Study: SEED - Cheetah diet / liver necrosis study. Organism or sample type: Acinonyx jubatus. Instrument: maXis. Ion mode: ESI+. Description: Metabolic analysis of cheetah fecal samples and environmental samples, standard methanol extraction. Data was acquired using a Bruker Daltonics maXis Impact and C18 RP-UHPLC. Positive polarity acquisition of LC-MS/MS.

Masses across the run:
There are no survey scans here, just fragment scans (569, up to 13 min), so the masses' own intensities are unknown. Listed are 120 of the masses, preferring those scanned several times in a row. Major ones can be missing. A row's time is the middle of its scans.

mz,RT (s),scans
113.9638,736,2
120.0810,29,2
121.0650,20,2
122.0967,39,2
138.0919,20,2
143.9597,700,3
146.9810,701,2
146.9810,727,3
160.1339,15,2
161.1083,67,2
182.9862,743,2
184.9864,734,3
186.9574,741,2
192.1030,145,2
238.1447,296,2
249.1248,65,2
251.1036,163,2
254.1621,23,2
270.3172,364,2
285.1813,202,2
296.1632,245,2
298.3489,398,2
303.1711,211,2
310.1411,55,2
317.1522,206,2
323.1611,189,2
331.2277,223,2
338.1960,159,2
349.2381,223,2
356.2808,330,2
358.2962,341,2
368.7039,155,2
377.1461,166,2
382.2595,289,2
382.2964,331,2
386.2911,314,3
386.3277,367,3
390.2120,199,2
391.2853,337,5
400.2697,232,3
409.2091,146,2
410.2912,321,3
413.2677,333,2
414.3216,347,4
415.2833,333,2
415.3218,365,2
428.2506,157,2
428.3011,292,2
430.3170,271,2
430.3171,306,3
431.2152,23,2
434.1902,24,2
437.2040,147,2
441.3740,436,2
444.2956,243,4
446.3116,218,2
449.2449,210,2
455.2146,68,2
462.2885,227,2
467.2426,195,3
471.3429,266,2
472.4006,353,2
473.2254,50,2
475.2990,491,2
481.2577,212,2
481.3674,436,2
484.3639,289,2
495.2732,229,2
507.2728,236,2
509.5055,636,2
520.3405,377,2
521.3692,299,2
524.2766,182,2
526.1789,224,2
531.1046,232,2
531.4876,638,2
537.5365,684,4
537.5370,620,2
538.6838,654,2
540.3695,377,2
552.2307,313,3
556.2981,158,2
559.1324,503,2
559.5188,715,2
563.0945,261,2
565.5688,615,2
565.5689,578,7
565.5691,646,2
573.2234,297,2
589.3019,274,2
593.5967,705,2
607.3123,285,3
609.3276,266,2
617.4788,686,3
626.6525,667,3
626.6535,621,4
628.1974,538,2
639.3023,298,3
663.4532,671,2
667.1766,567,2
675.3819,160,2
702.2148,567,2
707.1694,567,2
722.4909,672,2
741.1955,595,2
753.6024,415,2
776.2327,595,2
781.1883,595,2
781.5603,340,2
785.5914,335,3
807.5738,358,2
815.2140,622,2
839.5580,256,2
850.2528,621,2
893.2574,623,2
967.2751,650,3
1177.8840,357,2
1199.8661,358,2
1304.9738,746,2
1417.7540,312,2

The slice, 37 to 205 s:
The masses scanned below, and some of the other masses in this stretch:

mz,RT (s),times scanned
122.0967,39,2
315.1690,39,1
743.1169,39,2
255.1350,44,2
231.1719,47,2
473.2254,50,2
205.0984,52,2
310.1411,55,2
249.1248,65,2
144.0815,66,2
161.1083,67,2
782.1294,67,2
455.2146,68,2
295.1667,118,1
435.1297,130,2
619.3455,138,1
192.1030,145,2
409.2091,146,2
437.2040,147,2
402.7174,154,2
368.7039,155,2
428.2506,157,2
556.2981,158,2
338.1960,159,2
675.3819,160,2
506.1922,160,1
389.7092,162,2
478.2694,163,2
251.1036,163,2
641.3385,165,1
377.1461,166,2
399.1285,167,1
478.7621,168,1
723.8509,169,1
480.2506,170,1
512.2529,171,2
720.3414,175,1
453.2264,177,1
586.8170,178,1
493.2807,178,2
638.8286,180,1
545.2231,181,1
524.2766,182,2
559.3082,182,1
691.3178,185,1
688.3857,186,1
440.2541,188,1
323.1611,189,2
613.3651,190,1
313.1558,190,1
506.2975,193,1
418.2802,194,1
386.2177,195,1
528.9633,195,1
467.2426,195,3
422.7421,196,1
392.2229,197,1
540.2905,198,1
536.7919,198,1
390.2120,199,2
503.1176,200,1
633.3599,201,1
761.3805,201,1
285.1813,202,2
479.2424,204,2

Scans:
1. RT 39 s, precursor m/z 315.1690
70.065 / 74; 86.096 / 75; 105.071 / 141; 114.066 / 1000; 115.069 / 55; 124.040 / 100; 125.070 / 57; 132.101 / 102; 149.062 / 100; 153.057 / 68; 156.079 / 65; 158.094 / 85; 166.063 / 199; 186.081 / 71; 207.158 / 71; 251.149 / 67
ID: Likely formula C13H22N4O5 ([M+H]+, ion C13H23N4O5+).
Fragment ions:
- 70.065: C4H8N+
- 86.096: C5H12N+
- 105.071: C8H9+
- 114.066: C4H8N3O+
- 124.040: C6H6NO2+
- 125.070: C6H9N2O+
- 132.101: C6H14NO2+
- 251.149: C12H19N4O2+

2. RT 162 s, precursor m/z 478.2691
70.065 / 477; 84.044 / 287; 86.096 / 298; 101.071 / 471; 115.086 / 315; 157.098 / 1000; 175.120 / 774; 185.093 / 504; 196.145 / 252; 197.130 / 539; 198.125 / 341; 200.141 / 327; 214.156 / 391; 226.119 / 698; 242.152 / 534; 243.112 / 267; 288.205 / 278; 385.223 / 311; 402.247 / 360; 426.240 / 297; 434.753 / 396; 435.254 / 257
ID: By mass alone: 115.086 C5H11N2O+, 101.071 C4H9N2O+, 86.096 C5H12N+, 70.065 C4H8N+. Commonly read as 86.096 (leucine or isoleucine immonium), 70.065 (proline immonium), though other structures fit.

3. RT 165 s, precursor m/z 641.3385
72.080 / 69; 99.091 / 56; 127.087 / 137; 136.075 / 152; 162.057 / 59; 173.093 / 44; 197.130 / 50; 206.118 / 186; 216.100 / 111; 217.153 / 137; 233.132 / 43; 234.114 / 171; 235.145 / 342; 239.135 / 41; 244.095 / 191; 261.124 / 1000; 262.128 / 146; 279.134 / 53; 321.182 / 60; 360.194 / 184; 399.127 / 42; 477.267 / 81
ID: By mass alone: 99.091 C5H11N2+, 72.080 C4H10N+.

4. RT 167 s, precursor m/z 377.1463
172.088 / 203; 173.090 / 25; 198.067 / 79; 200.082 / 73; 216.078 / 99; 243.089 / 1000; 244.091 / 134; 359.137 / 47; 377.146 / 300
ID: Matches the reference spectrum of Riboflavin. Formula C17H20N4O6, ion [M+H]+, structure OC(Cn1c2nc(=O)[nH]c(=O)c-2nc2cc(C)c(C)cc21)C(O)C(O)CO.
Fragment ions:
- 172.088: C10H10N3+
- 198.067: C11H8N3O+
- 200.082: C11H10N3O+
- 359.137: C17H19N4O5+
- 377.146: C17H21N4O6+ precursor

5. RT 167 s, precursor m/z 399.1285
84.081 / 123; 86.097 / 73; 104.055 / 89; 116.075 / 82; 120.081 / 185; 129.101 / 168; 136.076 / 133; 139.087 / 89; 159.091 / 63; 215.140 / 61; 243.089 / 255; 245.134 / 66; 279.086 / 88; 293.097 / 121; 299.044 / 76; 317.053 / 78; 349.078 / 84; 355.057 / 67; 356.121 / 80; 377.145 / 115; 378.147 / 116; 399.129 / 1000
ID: Comes out with scan 4, and the two masses fit one molecule, C17H20N4O6, as [M+H]+ there and [M+Na]+ here. Tentatively Riboflavin, Cc1cc2nc3c(=O)[nH]c(=O)nc-3n(CC(O)C(O)C(O)CO)c2cc1C (C17H20N4O6, [M+Na]+). This scan alone may not settle the call.
Fragment ions:
- 84.081: C5H10N+
- 86.097: C5H12N+
- 120.081: C8H10N+
- 136.076: C8H10NO+
- 139.087: C7H11N2O+
- 159.091: C10H11N2+
- 293.097: C11H16N3NaO5+•
- 356.121: C16H19N3NaO5+
- 399.129: C17H20N4NaO6+ precursor
Possible structures for C17H20N4O6 [M+Na]+ (probability):
- Riboflavin, Cc1cc2nc3c(=O)[nH]c(=O)nc-3n(CC(O)C(O)C(O)CO)c2cc1C 54%
- Cc1ccc2c(nc3c(=O)[nH]c(=O)nc-3n2CC(O)C(O)C(O)CO)c1C 6%
- not listed 40%

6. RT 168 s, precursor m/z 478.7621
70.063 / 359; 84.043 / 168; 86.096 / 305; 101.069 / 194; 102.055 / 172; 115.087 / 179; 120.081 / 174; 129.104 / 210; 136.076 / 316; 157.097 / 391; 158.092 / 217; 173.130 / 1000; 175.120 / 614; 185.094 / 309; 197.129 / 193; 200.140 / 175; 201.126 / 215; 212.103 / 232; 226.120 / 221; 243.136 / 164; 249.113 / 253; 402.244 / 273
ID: By mass alone: 129.104 C6H13N2O+, 120.081 C8H10N+, 115.087 C5H11N2O+, 102.055 C4H8NO2+, 86.096 C5H12N+. Commonly read as 120.081 (phenylalanine immonium), 86.096 (leucine or isoleucine immonium), though other structures fit.

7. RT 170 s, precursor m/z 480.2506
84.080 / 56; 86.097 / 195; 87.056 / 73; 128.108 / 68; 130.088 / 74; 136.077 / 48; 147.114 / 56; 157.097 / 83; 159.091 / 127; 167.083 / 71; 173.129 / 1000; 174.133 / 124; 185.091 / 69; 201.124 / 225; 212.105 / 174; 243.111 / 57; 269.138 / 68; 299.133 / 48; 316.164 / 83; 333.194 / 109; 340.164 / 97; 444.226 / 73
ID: By mass alone: 87.056 C3H7N2O+, 86.097 C5H12N+, 84.080 C5H10N+. Commonly read as 86.097 (leucine or isoleucine immonium), though other structures fit. Formula candidates: C27H34N3O5+, score 0.25.

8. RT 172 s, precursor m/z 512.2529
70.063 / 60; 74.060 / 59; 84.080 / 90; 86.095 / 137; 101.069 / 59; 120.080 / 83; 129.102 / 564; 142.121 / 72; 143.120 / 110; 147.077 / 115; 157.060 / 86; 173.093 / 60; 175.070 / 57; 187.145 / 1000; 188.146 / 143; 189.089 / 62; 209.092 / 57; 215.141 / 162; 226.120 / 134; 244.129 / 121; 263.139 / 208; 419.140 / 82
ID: By mass alone: 143.120 C7H15N2O+, 84.080 C5H10N+, 74.060 C3H8NO+.

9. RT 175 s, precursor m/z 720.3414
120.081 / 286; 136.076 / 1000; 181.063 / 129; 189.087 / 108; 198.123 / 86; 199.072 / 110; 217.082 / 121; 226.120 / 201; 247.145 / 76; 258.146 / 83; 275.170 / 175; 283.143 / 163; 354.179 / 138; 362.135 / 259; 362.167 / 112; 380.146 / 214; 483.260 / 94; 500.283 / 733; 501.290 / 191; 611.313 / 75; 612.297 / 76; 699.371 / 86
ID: By mass alone: 120.081 C8H10N+. Commonly read as 120.081 (phenylalanine immonium), though other structures fit.

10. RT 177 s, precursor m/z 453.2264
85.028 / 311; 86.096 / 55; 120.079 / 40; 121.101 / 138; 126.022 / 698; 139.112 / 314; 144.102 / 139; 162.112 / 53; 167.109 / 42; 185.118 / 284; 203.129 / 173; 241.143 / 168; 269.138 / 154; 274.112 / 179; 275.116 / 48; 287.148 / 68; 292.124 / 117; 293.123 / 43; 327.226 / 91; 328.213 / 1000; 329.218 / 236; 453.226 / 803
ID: Likely formula C19H36N2O8S ([M+H]+, ion C19H37N2O8S+).
Fragment ions:
- 85.028: C4H5O2+
- 86.096: C5H12N+
- 121.101: C9H13+
- 126.022: C2H8NO3S+
- 139.112: C9H15O+
- 144.102: C7H14NO2+
- 162.112: C7H16NO3+
- 185.118: C10H17O3+
- 203.129: C10H19O4+
- 241.143: C13H21O4+
- 269.138: C14H21O5+
- 274.112: C12H20NO4S+
- 292.124: C12H22NO5S+
- 327.226: C17H31N2O4+
- 328.213: C17H30NO5+
- 453.226: C19H37N2O8S+ precursor
Possible structures for C19H36N2O8S [M+H]+ (probability):
- C[N+](C)(C)CC(CC(=O)[O-])OC(=O)CCCCCCCCC(=O)NCCS(=O)(=O)O (in silico) 21%
- not listed 79%

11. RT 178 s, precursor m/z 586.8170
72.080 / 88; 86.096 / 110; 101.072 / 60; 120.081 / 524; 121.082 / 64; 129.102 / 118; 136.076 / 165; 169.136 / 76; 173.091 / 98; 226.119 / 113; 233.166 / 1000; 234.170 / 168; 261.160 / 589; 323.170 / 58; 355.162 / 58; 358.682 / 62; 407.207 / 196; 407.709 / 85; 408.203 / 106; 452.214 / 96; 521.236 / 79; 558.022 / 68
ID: By mass alone: 120.081 C8H10N+, 101.072 C4H9N2O+, 86.096 C5H12N+, 72.080 C4H10N+. Commonly read as 120.081 (phenylalanine immonium), though other structures fit.

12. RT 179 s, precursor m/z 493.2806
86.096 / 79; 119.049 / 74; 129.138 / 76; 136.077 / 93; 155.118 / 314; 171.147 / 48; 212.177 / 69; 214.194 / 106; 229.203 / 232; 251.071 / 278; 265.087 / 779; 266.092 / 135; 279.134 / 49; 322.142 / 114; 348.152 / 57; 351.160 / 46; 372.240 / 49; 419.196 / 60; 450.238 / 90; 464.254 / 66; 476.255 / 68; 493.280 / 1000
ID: Likely formula C28H36N4O4 ([M+H]+, ion C28H37N4O4+).
Fragment ions:
- 86.096: C5H12N+
- 119.049: C8H7O+
- 129.138: C7H17N2+
- 136.077: C8H10NO+
- 155.118: C8H15N2O+
- 212.177: C11H22N3O+
- 229.203: C11H25N4O+
- 251.071: C16H11O3+
- 265.087: C17H13O3+
- 279.134: C14H19N2O4+
- 351.160: C22H23O4+
- 419.196: C25H27N2O4+
- 450.238: C26H32N3O4+
- 464.254: C27H34N3O4+
- 476.255: C28H34N3O4+
- 493.280: C28H37N4O4+ precursor
Possible structures for C28H36N4O4 [M+H]+ (probability):
- O=C1C2c3cc(ccc3OC2c2ccc(O)cc2)C2CC(O)=NCCCN1CCCCNCCCN2 27%
- O=C1CC2NCCCNCCCCN(CCCN1)C(=O)C=Cc1ccc(O)c(c1)Oc1ccc2cc1 15%
- O=C1CC2NCCCNCCCCN(CCCN1)C(=O)C1c3c(cccc32)OC1c1ccc(O)cc1 14%
- not listed 44%

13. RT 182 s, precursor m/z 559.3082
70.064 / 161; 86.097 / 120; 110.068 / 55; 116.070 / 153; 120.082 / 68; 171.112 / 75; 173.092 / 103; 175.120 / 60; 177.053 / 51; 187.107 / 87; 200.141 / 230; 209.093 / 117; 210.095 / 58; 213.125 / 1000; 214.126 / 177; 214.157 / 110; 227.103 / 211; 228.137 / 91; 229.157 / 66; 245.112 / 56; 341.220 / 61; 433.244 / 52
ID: Likely formula C24H42N6O9 ([M+H]+, ion C24H43N6O9+). This scan alone may not settle the call.
Fragment ions:
- 70.064: C4H8N+
- 86.097: C5H12N+
- 116.070: C5H10NO2+
- 120.082: C8H10N+
- 173.092: C7H13N2O3+
- 175.120: C6H15N4O2+
- 177.053: C6H5N6O+
- 187.107: C8H15N2O3+
- 209.093: C10H13N2O3+
- 213.125: C10H17N2O3+
- 214.157: C10H20N3O2+

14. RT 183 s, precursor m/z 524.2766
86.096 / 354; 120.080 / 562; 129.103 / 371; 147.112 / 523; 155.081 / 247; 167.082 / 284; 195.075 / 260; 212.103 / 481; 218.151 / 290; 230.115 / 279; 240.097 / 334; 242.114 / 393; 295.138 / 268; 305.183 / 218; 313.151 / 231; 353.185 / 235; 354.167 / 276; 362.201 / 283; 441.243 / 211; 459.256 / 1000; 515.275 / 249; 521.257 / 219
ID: By mass alone: 147.112 C6H15N2O2+, 129.103 C6H13N2O+, 86.096 C5H12N+. Commonly read as 86.096 (leucine or isoleucine immonium), though other structures fit.

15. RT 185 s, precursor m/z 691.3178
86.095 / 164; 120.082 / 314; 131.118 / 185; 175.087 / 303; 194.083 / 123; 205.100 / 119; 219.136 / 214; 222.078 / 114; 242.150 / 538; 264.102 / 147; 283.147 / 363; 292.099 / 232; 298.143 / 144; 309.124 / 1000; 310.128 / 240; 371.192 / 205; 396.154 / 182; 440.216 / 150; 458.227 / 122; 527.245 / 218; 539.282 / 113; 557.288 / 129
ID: Ion formula probably C33H47N4O12+. This scan alone may not settle the call.
Fragment ions:
- 86.095: C5H12N+
- 120.082: C8H10N+
- 131.118: C6H15N2O+
- 175.087: C10H11N2O+
- 194.083: C13H10N2+•
- 205.100: C16H13+
- 219.136: C9H19N2O4+
- 222.078: C11H12NO4+
- 242.150: C11H20N3O3+
- 264.102: C17H14NO2+
- 309.124: C18H17N2O3+
- 557.288: C30H41N2O8+

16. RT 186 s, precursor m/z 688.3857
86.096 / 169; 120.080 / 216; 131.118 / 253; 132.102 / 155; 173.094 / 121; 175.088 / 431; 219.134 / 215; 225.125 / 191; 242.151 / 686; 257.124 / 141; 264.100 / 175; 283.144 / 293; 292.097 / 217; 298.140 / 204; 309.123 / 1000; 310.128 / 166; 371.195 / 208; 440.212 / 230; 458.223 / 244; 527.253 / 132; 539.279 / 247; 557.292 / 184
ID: Ion formula probably C30H54N7O11+.
Fragment ions:
- 86.096: C5H12N+
- 120.080: C8H10N+
- 131.118: C6H15N2O+
- 132.102: C6H14NO2+
- 173.094: C7H13N2O3+
- 175.088: C10H11N2O+
- 225.125: C11H17N2O3+
- 242.151: C11H20N3O3+
- 283.144: C17H19N2O2+
- 309.123: C18H17N2O3+
- 557.292: C24H41N6O9+

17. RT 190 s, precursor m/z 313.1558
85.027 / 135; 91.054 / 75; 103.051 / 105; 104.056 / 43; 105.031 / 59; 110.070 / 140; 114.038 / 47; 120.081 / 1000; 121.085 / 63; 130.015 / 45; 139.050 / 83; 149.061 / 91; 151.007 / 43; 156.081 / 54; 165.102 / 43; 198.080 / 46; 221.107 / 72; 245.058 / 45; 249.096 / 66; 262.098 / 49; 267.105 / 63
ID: [M+H]+ of C18H20N2O3; probably Phe-Phe, NC(Cc1ccccc1)C(=O)NC(Cc1ccccc1)C(=O)O or a near isomer.
Fragment ions:
- 85.027: C4H5O2+
- 91.054: C7H7+
- 103.051: C3H7N2O2+
- 120.081: C8H10N+
- 139.050: C6H7N2O2+
- 149.061: C9H9O2+
- 156.081: C11H10N+
- 165.102: C9H13N2O+
- 221.107: C15H13N2+

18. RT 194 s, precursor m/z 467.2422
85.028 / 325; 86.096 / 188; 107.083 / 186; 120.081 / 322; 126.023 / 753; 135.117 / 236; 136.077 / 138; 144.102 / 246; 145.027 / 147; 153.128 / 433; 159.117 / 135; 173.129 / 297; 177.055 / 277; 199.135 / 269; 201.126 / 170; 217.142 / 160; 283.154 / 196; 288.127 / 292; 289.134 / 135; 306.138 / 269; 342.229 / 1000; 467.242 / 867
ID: Likely formula C20H38N2O8S ([M+H]+, ion C20H39N2O8S+).
Fragment ions:
- 85.028: C4H5O2+
- 86.096: C5H12N+
- 120.081: C8H10N+
- 126.023: C2H8NO3S+
- 135.117: C10H15+
- 136.077: C8H10NO+
- 144.102: C7H14NO2+
- 153.128: C10H17O+
- 159.117: C12H15+
- 173.129: C8H17N2O2+
- 177.055: C10H9O3+
- 199.135: C11H19O3+
- 217.142: C11H21O4+
- 283.154: C15H23O5+
- 288.127: C13H22NO4S+
- 306.138: C13H24NO5S+
- 342.229: C18H32NO5+
- 467.242: C20H39N2O8S+ precursor
Possible structures for C20H38N2O8S [M+H]+ (probability):
- C[N+](C)(C)CC(CC(=O)[O-])OC(=O)CCCCCCCCCC(=O)NCCS(=O)(=O)O (in silico) 23%
- not listed 77%

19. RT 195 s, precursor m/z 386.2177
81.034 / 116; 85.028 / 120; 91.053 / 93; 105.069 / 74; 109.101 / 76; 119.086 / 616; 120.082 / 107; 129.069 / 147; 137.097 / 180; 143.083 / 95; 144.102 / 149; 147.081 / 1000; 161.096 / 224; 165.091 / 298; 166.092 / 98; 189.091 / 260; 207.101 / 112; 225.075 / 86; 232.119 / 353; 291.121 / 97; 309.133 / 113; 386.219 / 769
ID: Likely formula C19H31NO7 ([M+H]+, ion C19H32NO7+).
Fragment ions:
- 81.034: C5H5O+
- 85.028: C4H5O2+
- 91.053: C7H7+
- 109.101: C8H13+
- 119.086: C9H11+
- 120.082: C8H10N+
- 129.069: C10H9+
- 137.097: C9H13O+
- 144.102: C7H14NO2+
- 147.081: C10H11O+
- 161.096: C11H13O+
- 165.091: C10H13O2+
- 189.091: C12H13O2+
- 207.101: C12H15O3+
- 225.075: C11H13O5+
- 232.119: C10H18NO5+
- 309.133: C16H21O6+
- 386.219: C19H32NO7+ precursor

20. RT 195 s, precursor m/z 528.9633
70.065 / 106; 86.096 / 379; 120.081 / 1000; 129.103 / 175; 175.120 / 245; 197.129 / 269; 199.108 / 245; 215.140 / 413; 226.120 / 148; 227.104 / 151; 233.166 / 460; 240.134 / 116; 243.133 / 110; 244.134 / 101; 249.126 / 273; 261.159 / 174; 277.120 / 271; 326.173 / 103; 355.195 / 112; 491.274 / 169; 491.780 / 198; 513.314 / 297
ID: By mass alone: 120.081 C8H10N+, 86.096 C5H12N+, 70.065 C4H8N+. Commonly read as 120.081 (phenylalanine immonium), 86.096 (leucine or isoleucine immonium), though other structures fit.

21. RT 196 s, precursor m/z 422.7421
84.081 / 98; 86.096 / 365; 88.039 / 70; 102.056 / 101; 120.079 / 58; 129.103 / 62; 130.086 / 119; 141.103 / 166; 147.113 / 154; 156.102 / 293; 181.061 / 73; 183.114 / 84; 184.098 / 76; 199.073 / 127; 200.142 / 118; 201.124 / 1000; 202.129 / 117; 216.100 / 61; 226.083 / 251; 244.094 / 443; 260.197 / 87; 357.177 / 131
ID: By mass alone: 129.103 C6H13N2O+, 102.056 C4H8NO2+, 88.039 C3H6NO2+, 86.096 C5H12N+, 84.081 C5H10N+. Commonly read as 86.096 (leucine or isoleucine immonium), though other structures fit.

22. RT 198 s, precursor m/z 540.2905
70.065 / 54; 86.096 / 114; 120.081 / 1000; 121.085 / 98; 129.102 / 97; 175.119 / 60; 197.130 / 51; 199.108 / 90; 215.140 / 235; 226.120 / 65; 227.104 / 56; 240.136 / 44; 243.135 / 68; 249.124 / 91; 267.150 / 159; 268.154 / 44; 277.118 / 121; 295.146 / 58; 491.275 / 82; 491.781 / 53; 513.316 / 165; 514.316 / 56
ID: By mass alone: 120.081 C8H10N+, 86.096 C5H12N+, 70.065 C4H8N+. Commonly read as 120.081 (phenylalanine immonium), though other structures fit.

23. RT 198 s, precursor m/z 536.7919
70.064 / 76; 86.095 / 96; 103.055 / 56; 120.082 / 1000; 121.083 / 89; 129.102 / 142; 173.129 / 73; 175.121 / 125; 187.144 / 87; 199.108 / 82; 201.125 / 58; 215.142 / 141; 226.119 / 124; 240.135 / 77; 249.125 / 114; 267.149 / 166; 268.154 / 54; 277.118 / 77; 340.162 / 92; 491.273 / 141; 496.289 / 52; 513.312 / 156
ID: By mass alone: 120.082 C8H10N+, 103.055 C8H7+, 86.095 C5H12N+, 70.064 C4H8N+. Commonly read as 120.082 (phenylalanine immonium), though other structures fit.

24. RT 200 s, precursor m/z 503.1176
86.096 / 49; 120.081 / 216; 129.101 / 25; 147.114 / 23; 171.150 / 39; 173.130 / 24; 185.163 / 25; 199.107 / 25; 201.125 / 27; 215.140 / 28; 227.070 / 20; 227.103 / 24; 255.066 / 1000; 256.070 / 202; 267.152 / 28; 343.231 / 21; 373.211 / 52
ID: By mass alone: 120.081 C8H10N+. Commonly read as 120.081 (phenylalanine immonium), though other structures fit. Formula candidates: C18H24N4O11P+, score 0.22. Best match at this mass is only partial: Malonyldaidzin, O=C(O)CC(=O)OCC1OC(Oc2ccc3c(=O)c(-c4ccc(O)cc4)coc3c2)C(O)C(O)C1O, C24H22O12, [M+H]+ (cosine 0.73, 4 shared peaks).

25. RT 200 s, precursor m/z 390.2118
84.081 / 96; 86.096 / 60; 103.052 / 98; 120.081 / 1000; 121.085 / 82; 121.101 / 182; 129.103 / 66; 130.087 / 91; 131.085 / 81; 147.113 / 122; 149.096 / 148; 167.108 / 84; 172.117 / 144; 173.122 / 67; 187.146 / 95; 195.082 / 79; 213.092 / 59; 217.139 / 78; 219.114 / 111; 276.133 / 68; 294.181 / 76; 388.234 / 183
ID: By mass alone: 120.081 C8H10N+, 86.096 C5H12N+, 84.081 C5H10N+. Commonly read as 120.081 (phenylalanine immonium), though other structures fit.

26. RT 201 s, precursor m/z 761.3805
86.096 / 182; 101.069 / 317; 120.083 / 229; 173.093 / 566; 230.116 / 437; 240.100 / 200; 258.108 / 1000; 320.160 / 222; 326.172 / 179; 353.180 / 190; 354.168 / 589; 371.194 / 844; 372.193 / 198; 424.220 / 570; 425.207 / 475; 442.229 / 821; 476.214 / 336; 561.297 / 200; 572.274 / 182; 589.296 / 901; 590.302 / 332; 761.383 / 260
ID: Likely formula C35H52N8O11 ([M+H]+, ion C35H53N8O11+). Likely class: Polypeptides.
Fragment ions:
- 86.096: C5H12N+
- 173.093: C7H13N2O3+
- 258.108: C10H16N3O5+
- 761.383: C35H53N8O11+ precursor

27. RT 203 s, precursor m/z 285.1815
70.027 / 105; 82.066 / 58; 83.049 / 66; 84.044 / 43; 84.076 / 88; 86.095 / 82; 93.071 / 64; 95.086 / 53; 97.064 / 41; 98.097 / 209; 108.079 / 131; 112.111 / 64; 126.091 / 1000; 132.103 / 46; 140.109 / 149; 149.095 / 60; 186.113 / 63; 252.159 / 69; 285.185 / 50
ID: Likely formula C14H24N2O4 ([M+H]+, ion C14H25N2O4+).
Fragment ions:
- 82.066: C5H8N+
- 83.049: C5H7O+
- 84.044: C4H6NO+
- 86.095: C5H12N+
- 93.071: C7H9+
- 95.086: C7H11+
- 97.064: C6H9O+
- 98.097: C6H12N+
- 112.111: C7H14N+
- 126.091: C7H12NO+
- 132.103: C6H14NO2+
- 186.113: C9H16NO3+

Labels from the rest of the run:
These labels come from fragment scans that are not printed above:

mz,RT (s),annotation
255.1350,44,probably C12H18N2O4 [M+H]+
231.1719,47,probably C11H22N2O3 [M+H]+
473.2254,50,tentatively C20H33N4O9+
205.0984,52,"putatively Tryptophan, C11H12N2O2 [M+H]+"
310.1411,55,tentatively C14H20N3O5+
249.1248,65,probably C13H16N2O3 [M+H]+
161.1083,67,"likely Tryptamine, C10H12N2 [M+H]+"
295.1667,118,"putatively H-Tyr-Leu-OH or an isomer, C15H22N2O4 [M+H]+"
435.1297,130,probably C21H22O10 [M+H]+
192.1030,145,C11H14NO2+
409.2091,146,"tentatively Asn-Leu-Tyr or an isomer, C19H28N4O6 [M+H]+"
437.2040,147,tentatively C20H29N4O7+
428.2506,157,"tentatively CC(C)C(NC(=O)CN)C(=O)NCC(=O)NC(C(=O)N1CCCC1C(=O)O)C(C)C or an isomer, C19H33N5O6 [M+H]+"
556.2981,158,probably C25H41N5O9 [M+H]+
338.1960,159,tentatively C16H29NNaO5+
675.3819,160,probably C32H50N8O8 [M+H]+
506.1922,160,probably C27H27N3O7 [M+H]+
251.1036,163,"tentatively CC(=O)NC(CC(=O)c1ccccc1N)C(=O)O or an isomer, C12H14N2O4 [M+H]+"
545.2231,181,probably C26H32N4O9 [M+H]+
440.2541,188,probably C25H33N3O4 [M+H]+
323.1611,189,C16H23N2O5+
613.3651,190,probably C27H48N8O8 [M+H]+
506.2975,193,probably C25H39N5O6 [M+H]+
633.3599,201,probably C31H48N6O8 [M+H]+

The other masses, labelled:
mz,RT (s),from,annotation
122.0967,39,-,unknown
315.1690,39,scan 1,probably C13H22N4O5 [M+H]+
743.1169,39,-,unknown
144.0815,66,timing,probably [M+H-NH3]+ of the molecule that gives 161.1083 (likely Tryptamine)
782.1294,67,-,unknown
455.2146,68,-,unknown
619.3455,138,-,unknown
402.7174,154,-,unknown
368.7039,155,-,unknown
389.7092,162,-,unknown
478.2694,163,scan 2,unknown
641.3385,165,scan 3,unknown
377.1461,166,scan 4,"putatively Riboflavin, C17H20N4O6 [M+H]+"
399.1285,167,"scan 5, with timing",probably [M+Na]+ of the molecule that gives 377.1461 (putatively Riboflavin)
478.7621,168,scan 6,unknown
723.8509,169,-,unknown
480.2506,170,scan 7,unknown
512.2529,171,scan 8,unknown
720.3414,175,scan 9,unknown
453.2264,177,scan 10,probably C19H36N2O8S [M+H]+
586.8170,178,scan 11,unknown
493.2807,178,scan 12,probably C28H36N4O4 [M+H]+
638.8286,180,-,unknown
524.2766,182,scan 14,unknown
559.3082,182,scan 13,probably C24H42N6O9 [M+H]+
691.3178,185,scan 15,tentatively C33H47N4O12+
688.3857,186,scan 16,tentatively C30H54N7O11+
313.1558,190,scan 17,"likely Phe-Phe or an isomer, C18H20N2O3 [M+H]+"
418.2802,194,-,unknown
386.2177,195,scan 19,probably C19H31NO7 [M+H]+
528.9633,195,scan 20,unknown
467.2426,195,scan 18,probably C20H38N2O8S [M+H]+
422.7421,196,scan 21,unknown
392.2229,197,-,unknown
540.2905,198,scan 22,unknown
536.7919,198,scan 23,unknown
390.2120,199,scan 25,unknown
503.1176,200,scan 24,unknown
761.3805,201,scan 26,probably C35H52N8O11 [M+H]+
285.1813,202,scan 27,probably C14H24N2O4 [M+H]+
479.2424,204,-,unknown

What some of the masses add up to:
- At 67 s, 2 masses probably come from one molecule, likely Tryptamine (C10H12N2): 161.1083 [M+H]+ and 144.0815 [M+H-NH3]+.
- At 166 s, 2 masses probably come from one molecule, putatively Riboflavin (C17H20N4O6): 377.1461 [M+H]+ and 399.1285 [M+Na]+.